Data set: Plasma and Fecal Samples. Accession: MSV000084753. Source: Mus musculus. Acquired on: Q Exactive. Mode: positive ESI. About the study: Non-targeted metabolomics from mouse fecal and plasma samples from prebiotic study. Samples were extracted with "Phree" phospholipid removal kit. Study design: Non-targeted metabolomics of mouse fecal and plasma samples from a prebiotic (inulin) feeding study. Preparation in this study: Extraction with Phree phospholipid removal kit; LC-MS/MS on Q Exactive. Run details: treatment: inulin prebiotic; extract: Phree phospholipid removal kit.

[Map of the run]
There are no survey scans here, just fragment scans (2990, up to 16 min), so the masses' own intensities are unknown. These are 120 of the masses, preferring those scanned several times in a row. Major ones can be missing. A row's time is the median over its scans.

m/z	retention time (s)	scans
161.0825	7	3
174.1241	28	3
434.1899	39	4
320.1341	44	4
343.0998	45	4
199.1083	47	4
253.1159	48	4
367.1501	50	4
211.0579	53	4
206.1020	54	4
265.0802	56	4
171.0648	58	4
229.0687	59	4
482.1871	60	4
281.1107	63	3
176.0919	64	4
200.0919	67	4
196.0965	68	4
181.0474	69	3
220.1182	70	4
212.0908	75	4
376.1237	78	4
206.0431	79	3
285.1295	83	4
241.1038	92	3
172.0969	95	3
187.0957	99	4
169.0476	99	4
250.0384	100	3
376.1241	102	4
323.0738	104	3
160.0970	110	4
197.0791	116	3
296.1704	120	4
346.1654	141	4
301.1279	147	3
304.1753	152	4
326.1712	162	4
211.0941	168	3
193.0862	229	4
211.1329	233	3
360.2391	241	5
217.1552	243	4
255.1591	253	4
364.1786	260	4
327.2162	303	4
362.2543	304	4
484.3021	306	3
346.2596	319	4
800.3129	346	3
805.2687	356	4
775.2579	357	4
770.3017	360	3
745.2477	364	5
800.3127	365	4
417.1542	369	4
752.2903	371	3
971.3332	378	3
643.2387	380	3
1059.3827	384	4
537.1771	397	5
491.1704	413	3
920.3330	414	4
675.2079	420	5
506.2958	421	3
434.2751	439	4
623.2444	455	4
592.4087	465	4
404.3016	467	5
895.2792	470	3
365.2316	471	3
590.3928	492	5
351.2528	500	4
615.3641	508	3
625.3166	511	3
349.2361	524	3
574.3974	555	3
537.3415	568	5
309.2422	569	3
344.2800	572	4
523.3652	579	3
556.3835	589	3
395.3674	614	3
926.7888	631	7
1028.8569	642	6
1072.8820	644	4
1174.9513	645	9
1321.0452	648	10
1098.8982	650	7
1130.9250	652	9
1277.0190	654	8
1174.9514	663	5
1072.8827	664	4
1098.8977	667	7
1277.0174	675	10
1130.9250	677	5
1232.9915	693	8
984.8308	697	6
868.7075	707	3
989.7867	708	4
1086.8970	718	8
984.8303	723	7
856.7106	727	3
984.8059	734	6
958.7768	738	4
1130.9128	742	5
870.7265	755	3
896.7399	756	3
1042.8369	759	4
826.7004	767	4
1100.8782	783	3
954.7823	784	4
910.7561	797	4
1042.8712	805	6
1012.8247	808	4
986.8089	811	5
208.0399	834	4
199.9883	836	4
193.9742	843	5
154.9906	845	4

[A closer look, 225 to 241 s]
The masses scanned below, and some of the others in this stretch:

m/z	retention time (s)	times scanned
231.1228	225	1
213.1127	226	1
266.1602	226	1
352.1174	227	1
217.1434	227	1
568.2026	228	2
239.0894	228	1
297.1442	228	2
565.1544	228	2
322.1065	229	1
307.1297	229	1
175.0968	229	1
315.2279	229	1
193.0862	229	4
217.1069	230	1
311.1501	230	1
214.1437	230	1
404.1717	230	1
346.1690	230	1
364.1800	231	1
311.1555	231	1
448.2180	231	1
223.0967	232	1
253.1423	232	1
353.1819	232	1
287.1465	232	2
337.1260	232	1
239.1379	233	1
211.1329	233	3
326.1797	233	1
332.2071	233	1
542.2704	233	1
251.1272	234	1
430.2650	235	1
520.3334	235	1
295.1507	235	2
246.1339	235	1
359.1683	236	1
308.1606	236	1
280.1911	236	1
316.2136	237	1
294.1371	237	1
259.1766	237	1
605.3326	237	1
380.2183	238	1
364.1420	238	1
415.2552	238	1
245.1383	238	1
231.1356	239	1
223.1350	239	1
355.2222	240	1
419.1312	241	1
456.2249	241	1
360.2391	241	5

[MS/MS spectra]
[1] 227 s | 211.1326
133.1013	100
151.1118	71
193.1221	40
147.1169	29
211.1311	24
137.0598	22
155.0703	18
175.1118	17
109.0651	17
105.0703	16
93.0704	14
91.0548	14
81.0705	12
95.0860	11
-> Putatively Jasmonic acid (C12H18O3, [M+H]+): CCC=CCC1C(=O)CCC1CC(=O)O. Class: Lipids and lipid-like molecules > Fatty Acyls.
Peak assignments: 81.0705 C6H9+ | 91.0548 C7H7+ | 93.0704 C7H9+ | 95.0860 C7H11+ | 105.0703 C8H9+ | 109.0651 C7H9O+ | 133.1013 C10H13+ | 137.0598 C8H9O2+ | 147.1169 C11H15+ | 151.1118 C10H15O+ from *C1CCC(=O)C1CC=CCC | 155.0703 C8H11O3+ from *CC1C(=O)CCC1CC(=O)O | 175.1118 C12H15O+ | 193.1221 C12H17O2+ | 211.1311 C12H19O3+ precursor

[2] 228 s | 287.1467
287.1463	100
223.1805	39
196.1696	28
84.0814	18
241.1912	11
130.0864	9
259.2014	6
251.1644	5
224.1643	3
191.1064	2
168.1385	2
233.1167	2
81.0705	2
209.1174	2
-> Low-mass fragments fit 168.1385 C10H18NO+, 130.0864 C6H12NO2+, 84.0814 C5H10N+, 81.0705 C6H9+. Commonly read as 84.0814 (lysine or pipecolate immonium), though other structures fit.

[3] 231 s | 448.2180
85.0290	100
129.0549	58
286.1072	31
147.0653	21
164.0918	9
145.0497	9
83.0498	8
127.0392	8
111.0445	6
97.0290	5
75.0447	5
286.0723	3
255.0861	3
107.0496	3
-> Tentatively CC1OC(OC2C(O)C(CO)OC(OCCc3ccccc3)C2O)C(O)C(O)C1O or a related isomer (C20H30O10, [M+NH4]+). Confidence 0.52. Likely class: Organooxygen compounds.
Peak assignments: 75.0447 C3H7O2+ | 83.0498 C5H7O+ | 85.0290 C4H5O2+ | 97.0290 C5H5O2+ | 111.0445 C6H7O2+ | 127.0392 C6H7O3+ | 129.0549 C6H9O3+ | 145.0497 C6H9O4+ | 147.0653 C6H11O4+ | 164.0918 C6H14NO4+

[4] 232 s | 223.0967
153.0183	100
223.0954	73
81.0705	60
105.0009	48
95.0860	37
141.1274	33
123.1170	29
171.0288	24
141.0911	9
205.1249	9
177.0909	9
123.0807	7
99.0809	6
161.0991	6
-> Low-mass fragments fit 141.0911 C8H13O2+, 123.0807 C8H11O+, 99.0809 C6H11O+, 95.0860 C7H11+, 81.0705 C6H9+.

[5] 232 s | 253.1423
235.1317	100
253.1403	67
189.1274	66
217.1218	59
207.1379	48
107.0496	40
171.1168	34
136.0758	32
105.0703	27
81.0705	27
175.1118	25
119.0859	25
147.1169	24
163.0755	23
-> Precursor loses H2O to 235.1317, 2 H2O to 217.1218, CH2O2 to 207.1379, CH2O2 + H2O to 189.1274. Low-mass fragments fit 147.1169 C11H15+, 119.0859 C9H11+, 107.0496 C7H7O+, 105.0703 C8H9+, 81.0705 C6H9+.

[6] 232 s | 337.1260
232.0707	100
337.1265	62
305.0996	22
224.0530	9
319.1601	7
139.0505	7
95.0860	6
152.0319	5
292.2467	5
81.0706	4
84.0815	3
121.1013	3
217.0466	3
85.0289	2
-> Ion C15H22NaO7+, likely [M+Na]+ of C15H22O7; structure open. Confidence 0.80.
Chance of each structure for C15H22O7 [M+Na]+: COc1cc(C=CCO)cc(OC)c1OC(CO)C(O)CO (in silico): 18% | not listed: 82%
Peak assignments: 95.0860 C7H11+ | 232.0707 C11H13NaO4+• | 305.0996 C14H18NaO6+ | 337.1265 C15H22NaO7+ precursor

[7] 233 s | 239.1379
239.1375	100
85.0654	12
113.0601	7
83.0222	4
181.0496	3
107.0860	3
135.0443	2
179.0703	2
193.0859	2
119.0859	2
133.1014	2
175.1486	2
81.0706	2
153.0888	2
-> Best ion formula, uncertain: C10H20N2NaO3+. Another ion of the same compound would help confirm this. Confidence 0.84.
Peak assignments: 81.0706 C6H9+ | 85.0654 C5H9O+ | 107.0860 C8H11+ | 113.0601 C6H9O2+ | 119.0859 C9H11+ | 153.0888 C7H14NaO2+ | 239.1375 C10H20N2NaO3+ precursor

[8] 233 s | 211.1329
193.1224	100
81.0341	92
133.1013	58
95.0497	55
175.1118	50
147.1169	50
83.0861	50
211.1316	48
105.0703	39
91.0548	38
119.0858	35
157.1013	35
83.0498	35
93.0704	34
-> The ion is C12H19O3+. Confidence 1.00.
Chance of each structure for C12H18O3 [M+H]+: 2-furan-octanoic acid, O=C(O)CCCCCCCc1ccco1: 29% | not listed: 71%
Peak assignments: 81.0341 C5H5O+ | 83.0498 C5H7O+ | 83.0861 C6H11+ | 91.0548 C7H7+ | 93.0704 C7H9+ | 95.0497 C6H7O+ | 105.0703 C8H9+ | 119.0858 C9H11+ | 133.1013 C10H13+ | 147.1169 C11H15+ | 157.1013 C12H13+ | 175.1118 C12H15O+ | 193.1224 C12H17O2+ | 211.1316 C12H19O3+ precursor

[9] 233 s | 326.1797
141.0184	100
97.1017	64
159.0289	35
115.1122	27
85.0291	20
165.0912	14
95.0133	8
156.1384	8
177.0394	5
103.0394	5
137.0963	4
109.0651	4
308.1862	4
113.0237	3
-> Low-mass fragments fit 156.1384 C9H18NO+, 115.1122 C7H15O+, 97.1017 C7H13+, 95.0133 C5H3O2+, 85.0291 C4H5O2+.

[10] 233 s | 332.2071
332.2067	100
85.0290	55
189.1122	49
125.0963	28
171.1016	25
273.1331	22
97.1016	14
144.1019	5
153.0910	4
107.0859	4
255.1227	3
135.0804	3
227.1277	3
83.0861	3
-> acylcarnitine; CAR 9:1;O2; C16H29NO6; [M+H]+.
Peak assignments: 83.0861 C6H11+ | 85.0290 C4H5O2+ | 97.1016 C7H13+ | 107.0859 C8H11+ | 125.0963 C8H13O+ | 135.0804 C9H11O+ | 144.1019 C7H14NO2+ | 153.0910 C9H13O2+ | 171.1016 C9H15O3+ | 189.1122 C9H17O4+ | 227.1277 C12H19O4+ | 255.1227 C13H19O5+ | 273.1331 C13H21O6+ | 332.2067 C16H30NO6+ precursor

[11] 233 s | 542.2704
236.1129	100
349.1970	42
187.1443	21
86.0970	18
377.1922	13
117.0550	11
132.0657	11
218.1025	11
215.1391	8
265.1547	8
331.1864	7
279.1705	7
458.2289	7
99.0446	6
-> Ion C25H40N3O10+, likely [M+H]+ of C25H39N3O10; structure open. Confidence 0.98. Likely class: Carboxylic acids and derivatives.
Chance of each structure for C25H39N3O10 [M+H]+: CCC(C)C(NC(=O)C(NCC(=O)C(O)C(O)C(O)CO)C(C)O)C(=O)NC(Cc1ccccc1)C(=O)O (in silico): 8% | CC(C)CC(NC(=O)C(NCC(=O)C(O)C(O)C(O)CO)C(C)O)C(=O)NC(Cc1ccccc1)C(=O)O (in silico): 7% | not listed: 85%
Peak assignments: 86.0970 C5H12N+ | 99.0446 C5H7O2+ | 117.0550 C5H9O3+ | 132.0657 C5H10NO3+ | 187.1443 C9H19N2O2+ | 215.1391 C10H19N2O3+ | 218.1025 C9H16NO5+ | 236.1129 C9H18NO6+ | 265.1547 C14H21N2O3+ | 279.1705 C15H23N2O3+ | 331.1864 C15H27N2O6+ | 349.1970 C15H29N2O7+ | 377.1922 C16H29N2O8+ | 458.2289 C24H32N3O6+

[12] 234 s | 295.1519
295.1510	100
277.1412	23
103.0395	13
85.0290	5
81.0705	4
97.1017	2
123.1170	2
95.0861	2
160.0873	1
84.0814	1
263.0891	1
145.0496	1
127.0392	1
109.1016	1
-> Precursor loses H2O to 277.1412. Tentative formulas, best first: C12H19N6O3+ 0.64; C14H24NaO5+ 0.21. If right, neutral C12H18N6O3, [M+H]+. Assuming C12H19N6O3+: fragments: 277.1412 C12H17N6O2+, 160.0873 C9H10N3+, 127.0392 C6H7O3+, 109.1016 C8H13+, 103.0395 C4H7O3+, 97.1017 C7H13+, 95.0861 C7H11+, 85.0290 C4H5O2+, 84.0814 C5H10N+, 81.0705 C6H9+.

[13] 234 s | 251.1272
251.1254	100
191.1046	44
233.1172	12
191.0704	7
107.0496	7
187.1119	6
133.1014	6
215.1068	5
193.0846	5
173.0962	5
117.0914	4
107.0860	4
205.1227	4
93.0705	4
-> Precursor loses H2O to 233.1172, 2 H2O to 215.1068, CH2O2 + H2O to 187.1119. Low-mass fragments fit 133.1014 C10H13+, 117.0914 C6H13O2+, 107.0860 C8H11+, 107.0496 C7H7O+, 93.0705 C7H9+.

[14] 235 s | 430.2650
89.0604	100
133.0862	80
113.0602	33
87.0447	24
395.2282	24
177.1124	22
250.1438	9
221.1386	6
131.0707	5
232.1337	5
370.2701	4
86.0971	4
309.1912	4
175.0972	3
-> Ion C18H40NO10+, likely [M+NH4]+ of C18H36O10; structure open. Confidence 0.96.
Chance of each structure for C18H36O10 [M+NH4]+: O=C(O)CCCOCCOCCOCCOCCOCCOCCOCCO (in silico): 8% | COC(=O)CCOCCOCCOCCOCCOCCOCCOCCO: 8% | O=CCOCCOCCOCCOCCOCCOCCOCCOCCO (in silico): 4% | not listed: 80%
Peak assignments: 87.0447 C4H7O2+ | 89.0604 C4H9O2+ | 113.0602 C6H9O2+ | 131.0707 C6H11O3+ | 133.0862 C6H13O3+ | 177.1124 C8H17O4+ | 221.1386 C10H21O5+ | 232.1337 C14H18NO2+ | 395.2282 C18H35O9+

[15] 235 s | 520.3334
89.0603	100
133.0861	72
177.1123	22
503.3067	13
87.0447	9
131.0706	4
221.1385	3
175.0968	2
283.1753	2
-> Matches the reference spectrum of undecaethylene glycol. Formula C22H46O12, ion [M+NH4]+, structure OCCOCCOCCOCCOCCOCCOCCOCCOCCOCCOCCO. Compound class: Organooxygen compounds.
Peak assignments: 87.0447 C4H7O2+ | 89.0603 C4H9O2+ from *CCOCCO | 131.0706 C6H11O3+ | 133.0861 C6H13O3+ from *CCOCCOCCO | 175.0968 C8H15O4+ | 177.1123 C8H17O4+ from *CCOCCOCCOCCO | 221.1385 C10H21O5+ from *CCOCCOCCOCCOCCO | 503.3067 C22H47O12+

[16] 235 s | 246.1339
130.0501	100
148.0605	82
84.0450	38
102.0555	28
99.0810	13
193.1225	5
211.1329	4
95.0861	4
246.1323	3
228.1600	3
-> Level 2: Glu-C6:0 | C11H19NO5 | [M+H]+ | CCCCCC(=O)NC(CCC(=O)O)C(=O)O.
Peak assignments: 84.0450 C4H6NO+ | 99.0810 C6H11O+ from *C(=O)CCCCC | 102.0555 C4H8NO2+ | 130.0501 C5H8NO3+ | 148.0605 C5H10NO4+ from *NC(CCC(=O)O)C(=O)O | 246.1323 C11H20NO5+ precursor

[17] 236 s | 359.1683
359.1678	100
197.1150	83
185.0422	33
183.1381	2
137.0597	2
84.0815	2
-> Ion C15H28NaO8+, likely [M+Na]+ of C15H28O8; structure open. Confidence 0.99.
Peak assignments: 185.0422 C6H10NaO5+ | 197.1150 C9H18NaO3+ | 359.1678 C15H28NaO8+ precursor

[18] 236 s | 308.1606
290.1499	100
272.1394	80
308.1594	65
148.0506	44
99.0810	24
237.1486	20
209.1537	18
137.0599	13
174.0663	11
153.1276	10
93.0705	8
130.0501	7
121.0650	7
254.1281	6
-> Ion C15H22N3O4+, likely [M+H]+ of C15H21N3O4; structure open. Confidence 0.83.
Peak assignments: 93.0705 C7H9+ | 99.0810 C6H11O+ | 121.0650 C8H9O+ | 130.0501 C5H8NO3+ | 137.0599 C8H9O2+ | 148.0506 C7H6N3O+ | 153.1276 C10H17O+ | 174.0663 C9H8N3O+ | 209.1537 C13H21O2+ | 237.1486 C14H21O3+ | 272.1394 C15H18N3O2+ | 290.1499 C15H20N3O3+ | 308.1594 C15H22N3O4+ precursor

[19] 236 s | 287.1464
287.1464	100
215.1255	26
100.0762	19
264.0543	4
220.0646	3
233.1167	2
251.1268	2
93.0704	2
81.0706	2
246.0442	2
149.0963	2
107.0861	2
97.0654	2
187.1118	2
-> Best ion formula, uncertain: C12H24NaO6+. A better scan would help confirm this. Confidence 0.78.
Peak assignments: 81.0706 C6H9+ | 93.0704 C7H9+ | 97.0654 C6H9O+ | 107.0861 C8H11+ | 149.0963 C10H13O+ | 215.1255 C9H20NaO4+ | 287.1464 C12H24NaO6+ precursor

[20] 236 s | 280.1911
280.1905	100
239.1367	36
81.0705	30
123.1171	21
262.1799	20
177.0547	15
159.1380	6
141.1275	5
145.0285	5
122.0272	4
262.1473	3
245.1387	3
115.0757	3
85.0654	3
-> The ion is C16H26NO3+. Confidence 0.95.
Peak assignments: 81.0705 C6H9+ | 85.0654 C5H9O+ | 115.0757 C6H11O2+ | 123.1171 C9H15+ | 141.1275 C9H17O+ | 145.0285 C9H5O2+ | 159.1380 C9H19O2+ | 262.1799 C16H24NO2+ | 280.1905 C16H26NO3+ precursor

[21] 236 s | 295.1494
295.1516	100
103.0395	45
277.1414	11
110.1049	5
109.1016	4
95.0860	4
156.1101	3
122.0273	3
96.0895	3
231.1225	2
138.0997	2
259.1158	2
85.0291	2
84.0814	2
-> Low-mass fragments fit 109.1016 C8H13+, 103.0395 C4H7O3+, 95.0860 C7H11+.

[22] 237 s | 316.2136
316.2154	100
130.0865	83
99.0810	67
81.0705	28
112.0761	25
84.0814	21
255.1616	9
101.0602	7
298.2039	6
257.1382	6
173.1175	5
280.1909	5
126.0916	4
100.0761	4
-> Low-mass fragments fit 173.1175 C9H17O3+, 130.0865 C6H12NO2+, 112.0761 C6H10NO+, 101.0602 C5H9O2+, 99.0810 C6H11O+, 84.0814 C5H10N+, 81.0705 C6H9+. Commonly read as 84.0814 (lysine or pipecolate immonium), though other structures fit.

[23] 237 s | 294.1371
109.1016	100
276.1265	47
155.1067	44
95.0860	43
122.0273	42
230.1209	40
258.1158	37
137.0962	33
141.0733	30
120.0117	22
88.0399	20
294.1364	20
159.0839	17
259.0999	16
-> Ion C12H24NO5S+, likely [M+H]+ of C12H23NO5S; structure open. Confidence 0.96. Likely class: Carboxylic acids and derivatives.
Chance of each structure for C12H23NO5S [M+H]+: CCCCCC(O)C(CC(=O)O)SCC(N)C(=O)O (in silico): 8% | CCCCC(O)CC(CC(=O)O)SCC(N)C(=O)O (in silico): 3% | not listed: 89%
Peak assignments: 88.0399 C3H6NO2+ | 95.0860 C7H11+ | 109.1016 C8H13+ | 120.0117 C3H6NO2S+ | 122.0273 C3H8NO2S+ | 137.0962 C9H13O+ | 141.0733 C8H13S+ | 155.1067 C9H15O2+ | 159.0839 C8H15OS+ | 230.1209 C11H20NO2S+ | 258.1158 C12H20NO3S+ | 259.0999 C12H19O4S+ | 276.1265 C12H22NO4S+ | 294.1364 C12H24NO5S+ precursor

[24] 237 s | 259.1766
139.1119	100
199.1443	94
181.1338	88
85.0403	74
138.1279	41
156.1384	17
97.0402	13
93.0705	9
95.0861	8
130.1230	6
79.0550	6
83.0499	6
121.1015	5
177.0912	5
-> Tentative formulas, best first: C11H23N4O3+ 0.64. If right, neutral C11H22N4O3, [M+H]+. Assuming C11H23N4O3+: fragment formulas: 199.1443 C10H19N2O2+, 181.1338 C10H17N2O+, 156.1384 C9H18NO+, 139.1119 C9H15O+, 138.1279 C9H16N+, 130.1230 C7H16NO+, 121.1015 C9H13+, 97.0402 C4H5N2O+, 95.0861 C7H11+, 93.0705 C7H9+, 85.0403 C3H5N2O+, 83.0499 C5H7O+, 79.0550 C6H7+.

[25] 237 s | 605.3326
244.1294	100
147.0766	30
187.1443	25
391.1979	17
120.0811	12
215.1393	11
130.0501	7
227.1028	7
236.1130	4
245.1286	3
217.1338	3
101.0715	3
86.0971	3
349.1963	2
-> Ion C29H45N6O8+, likely [M+H]+ of C29H44N6O8; structure open. Confidence 0.97. Likely class: Polypeptides.
Peak assignments: 120.0811 C8H10N+ | 130.0501 C5H8NO3+ | 147.0766 C5H11N2O3+ | 187.1443 C9H19N2O2+ | 215.1393 C10H19N2O3+ | 227.1028 C10H15N2O4+ | 236.1130 C9H18NO6+ | 244.1294 C10H18N3O4+ | 391.1979 C19H27N4O5+

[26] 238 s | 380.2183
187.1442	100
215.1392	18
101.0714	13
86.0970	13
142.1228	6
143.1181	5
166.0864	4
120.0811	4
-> Ion C19H30N3O5+, likely [M+H]+ of C19H29N3O5; structure open. Confidence 1.00. Likely class: Polypeptides.
Chance of each structure for C19H29N3O5 [M+H]+: Thr-Ile-Phe, CCC(C)C(NC(=O)C(N)C(C)O)C(=O)NC(Cc1ccccc1)C(=O)O: 44% | Thr-Leu-Phe, CC(C)CC(NC(=O)C(N)C(C)O)C(=O)NC(Cc1ccccc1)C(=O)O: 7% | not listed: 49%
Peak assignments: 86.0970 C5H12N+ | 101.0714 C4H9N2O+ | 142.1228 C8H16NO+ | 143.1181 C7H15N2O+ | 187.1442 C9H19N2O2+ | 215.1392 C10H19N2O3+

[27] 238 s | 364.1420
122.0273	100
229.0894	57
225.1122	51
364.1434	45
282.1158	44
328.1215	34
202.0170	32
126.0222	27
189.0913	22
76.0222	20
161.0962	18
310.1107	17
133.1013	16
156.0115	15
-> Ion C15H26NO7S+, likely [M+H]+ of C15H25NO7S; structure open. Confidence 0.96. Likely class: Carboxylic acids and derivatives.
Peak assignments: 76.0222 C2H6NS+ | 122.0273 C3H8NO2S+ | 126.0222 C2H8NO3S+ | 133.1013 C10H13+ | 156.0115 C6H6NO2S+ | 161.0962 C11H13O+ | 189.0913 C12H13O2+ | 202.0170 C7H8NO4S+ | 225.1122 C12H17O4+ | 229.0894 C11H17O3S+ | 282.1158 C14H20NO3S+ | 310.1107 C15H20NO4S+ | 328.1215 C15H22NO5S+ | 364.1434 C15H26NO7S+ precursor

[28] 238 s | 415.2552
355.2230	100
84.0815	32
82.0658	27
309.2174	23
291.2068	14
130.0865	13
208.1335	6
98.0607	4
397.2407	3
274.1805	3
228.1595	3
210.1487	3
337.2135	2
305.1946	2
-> Best ion formula, uncertain: C19H35N4O6+. Confidence 0.61.
Peak assignments: 82.0658 C5H8N+ | 84.0815 C5H10N+ | 130.0865 C6H12NO2+ | 208.1335 C12H18NO2+ | 291.2068 C17H27N2O2+ | 309.2174 C17H29N2O3+ | 355.2230 C18H31N2O5+

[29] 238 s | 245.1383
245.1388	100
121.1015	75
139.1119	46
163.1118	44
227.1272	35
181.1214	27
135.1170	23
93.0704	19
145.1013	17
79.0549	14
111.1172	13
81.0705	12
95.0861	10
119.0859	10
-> Ion C12H21O5+, likely [M+H]+ of C12H20O5; structure open. Confidence 0.93.
Chance of each structure for C12H20O5 [M+H]+: Pandangolide 1a, CC1CCCCCC(O)C(=O)C(O)CC(=O)O1: 6% | 6-[5-(carboxymethyl)oxolan-2-yl]hexanoic acid, O=C(O)CCCCCC1CCC(CC(=O)O)O1: 5% | O=C(O)CCCCCCCC1OC(=O)CC1O: 3% | not listed: 86%
Peak assignments: 79.0549 C6H7+ | 81.0705 C6H9+ | 93.0704 C7H9+ | 95.0861 C7H11+ | 111.1172 C8H15+ | 119.0859 C9H11+ | 121.1015 C9H13+ | 135.1170 C10H15+ | 139.1119 C9H15O+ | 145.1013 C11H13+ | 163.1118 C11H15O+ | 245.1388 C12H21O5+ precursor

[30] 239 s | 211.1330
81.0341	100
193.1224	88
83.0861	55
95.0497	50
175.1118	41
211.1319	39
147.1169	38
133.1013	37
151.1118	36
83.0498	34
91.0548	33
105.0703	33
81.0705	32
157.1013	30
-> The ion is C12H19O3+. Confidence 1.00.
Peak assignments: 81.0341 C5H5O+ | 81.0705 C6H9+ | 83.0498 C5H7O+ | 83.0861 C6H11+ | 91.0548 C7H7+ | 95.0497 C6H7O+ | 105.0703 C8H9+ | 133.1013 C10H13+ | 147.1169 C11H15+ | 151.1118 C10H15O+ | 157.1013 C12H13+ | 175.1118 C12H15O+ | 193.1224 C12H17O2+ | 211.1319 C12H19O3+ precursor

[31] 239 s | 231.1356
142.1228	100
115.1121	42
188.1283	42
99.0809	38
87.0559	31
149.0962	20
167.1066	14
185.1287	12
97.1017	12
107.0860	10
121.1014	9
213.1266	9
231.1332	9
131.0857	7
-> Best ion formula, uncertain: C11H15N6+. A better scan would help confirm this. Much of the strong signal is not assigned to this ion.

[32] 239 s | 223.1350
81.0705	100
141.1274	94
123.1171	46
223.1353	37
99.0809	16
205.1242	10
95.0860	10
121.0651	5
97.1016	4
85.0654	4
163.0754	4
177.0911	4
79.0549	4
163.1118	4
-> Precursor loses H2O to 205.1242. Low-mass fragments fit 123.1171 C9H15+, 99.0809 C6H11O+, 95.0860 C7H11+, 81.0705 C6H9+.

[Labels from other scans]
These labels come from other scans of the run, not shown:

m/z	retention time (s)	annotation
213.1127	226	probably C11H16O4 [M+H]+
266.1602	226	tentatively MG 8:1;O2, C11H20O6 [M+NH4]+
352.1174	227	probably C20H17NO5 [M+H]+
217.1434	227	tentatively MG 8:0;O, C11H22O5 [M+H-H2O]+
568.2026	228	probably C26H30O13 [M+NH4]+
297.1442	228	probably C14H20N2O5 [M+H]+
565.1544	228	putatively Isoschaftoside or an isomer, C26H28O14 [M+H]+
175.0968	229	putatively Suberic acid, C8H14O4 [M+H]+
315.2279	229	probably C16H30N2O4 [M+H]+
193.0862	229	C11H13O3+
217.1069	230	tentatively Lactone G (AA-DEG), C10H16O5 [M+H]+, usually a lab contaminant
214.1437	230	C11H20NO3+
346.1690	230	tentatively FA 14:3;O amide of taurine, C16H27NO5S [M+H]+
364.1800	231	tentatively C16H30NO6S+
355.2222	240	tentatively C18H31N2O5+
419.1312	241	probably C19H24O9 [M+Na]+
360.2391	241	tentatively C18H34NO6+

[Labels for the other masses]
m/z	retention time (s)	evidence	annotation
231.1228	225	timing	probably [M+H-H2O]+ of the molecule that gives 266.1602 (tentatively MG 8:1;O2)
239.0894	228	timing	probably [M+Na]+ of the molecule that gives 217.1069 (tentatively Lactone G (AA-DEG)), usually a lab contaminant
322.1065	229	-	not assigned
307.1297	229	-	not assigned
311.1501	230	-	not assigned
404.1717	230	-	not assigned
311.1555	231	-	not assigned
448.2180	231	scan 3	tentatively CC1OC(OC2C(O)C(CO)OC(OCCc3ccccc3)C2O)C(O)C(O)C1O or an isomer, C20H30O10 [M+NH4]+
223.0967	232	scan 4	not assigned
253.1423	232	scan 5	not assigned
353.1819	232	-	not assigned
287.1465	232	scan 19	tentatively C12H24NaO6+
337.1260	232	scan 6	probably C15H22O7 [M+Na]+
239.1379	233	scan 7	tentatively C10H20N2NaO3+
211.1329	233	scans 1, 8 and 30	putatively Jasmonic acid, C12H18O3 [M+H]+
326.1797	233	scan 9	not assigned
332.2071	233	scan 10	CAR 9:1;O2, C16H29NO6 [M+H]+
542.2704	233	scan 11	probably C25H39N3O10 [M+H]+
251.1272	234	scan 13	not assigned
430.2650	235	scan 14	probably C18H36O10 [M+NH4]+
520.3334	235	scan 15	putatively undecaethylene glycol, C22H46O12 [M+NH4]+, usually a lab contaminant
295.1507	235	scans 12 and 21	not assigned
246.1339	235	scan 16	putatively Glu-C6:0, C11H19NO5 [M+H]+
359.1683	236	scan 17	probably C15H28O8 [M+Na]+
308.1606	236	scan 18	probably C15H21N3O4 [M+H]+
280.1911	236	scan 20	C16H26NO3+
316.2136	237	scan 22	not assigned
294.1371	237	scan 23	probably C12H23NO5S [M+H]+
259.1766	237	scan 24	not assigned
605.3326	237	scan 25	probably C29H44N6O8 [M+H]+
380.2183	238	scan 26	probably C19H29N3O5 [M+H]+
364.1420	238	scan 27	probably C15H25NO7S [M+H]+
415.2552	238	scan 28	tentatively C19H35N4O6+
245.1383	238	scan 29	probably C12H20O5 [M+H]+
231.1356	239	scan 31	tentatively C11H15N6+ (the spectrum may be mixed)
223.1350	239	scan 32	not assigned
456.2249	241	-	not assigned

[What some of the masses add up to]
- At 226 s, 2 masses probably come from one molecule, tentatively MG 8:1;O2 (C11H20O6): 266.1602 [M+NH4]+ and 231.1228 [M+H-H2O]+.
- At 230 s, 2 masses probably come from one molecule, tentatively Lactone G (AA-DEG) (C10H16O5), usually a lab contaminant: 217.1069 [M+H]+ and 239.0894 [M+Na]+.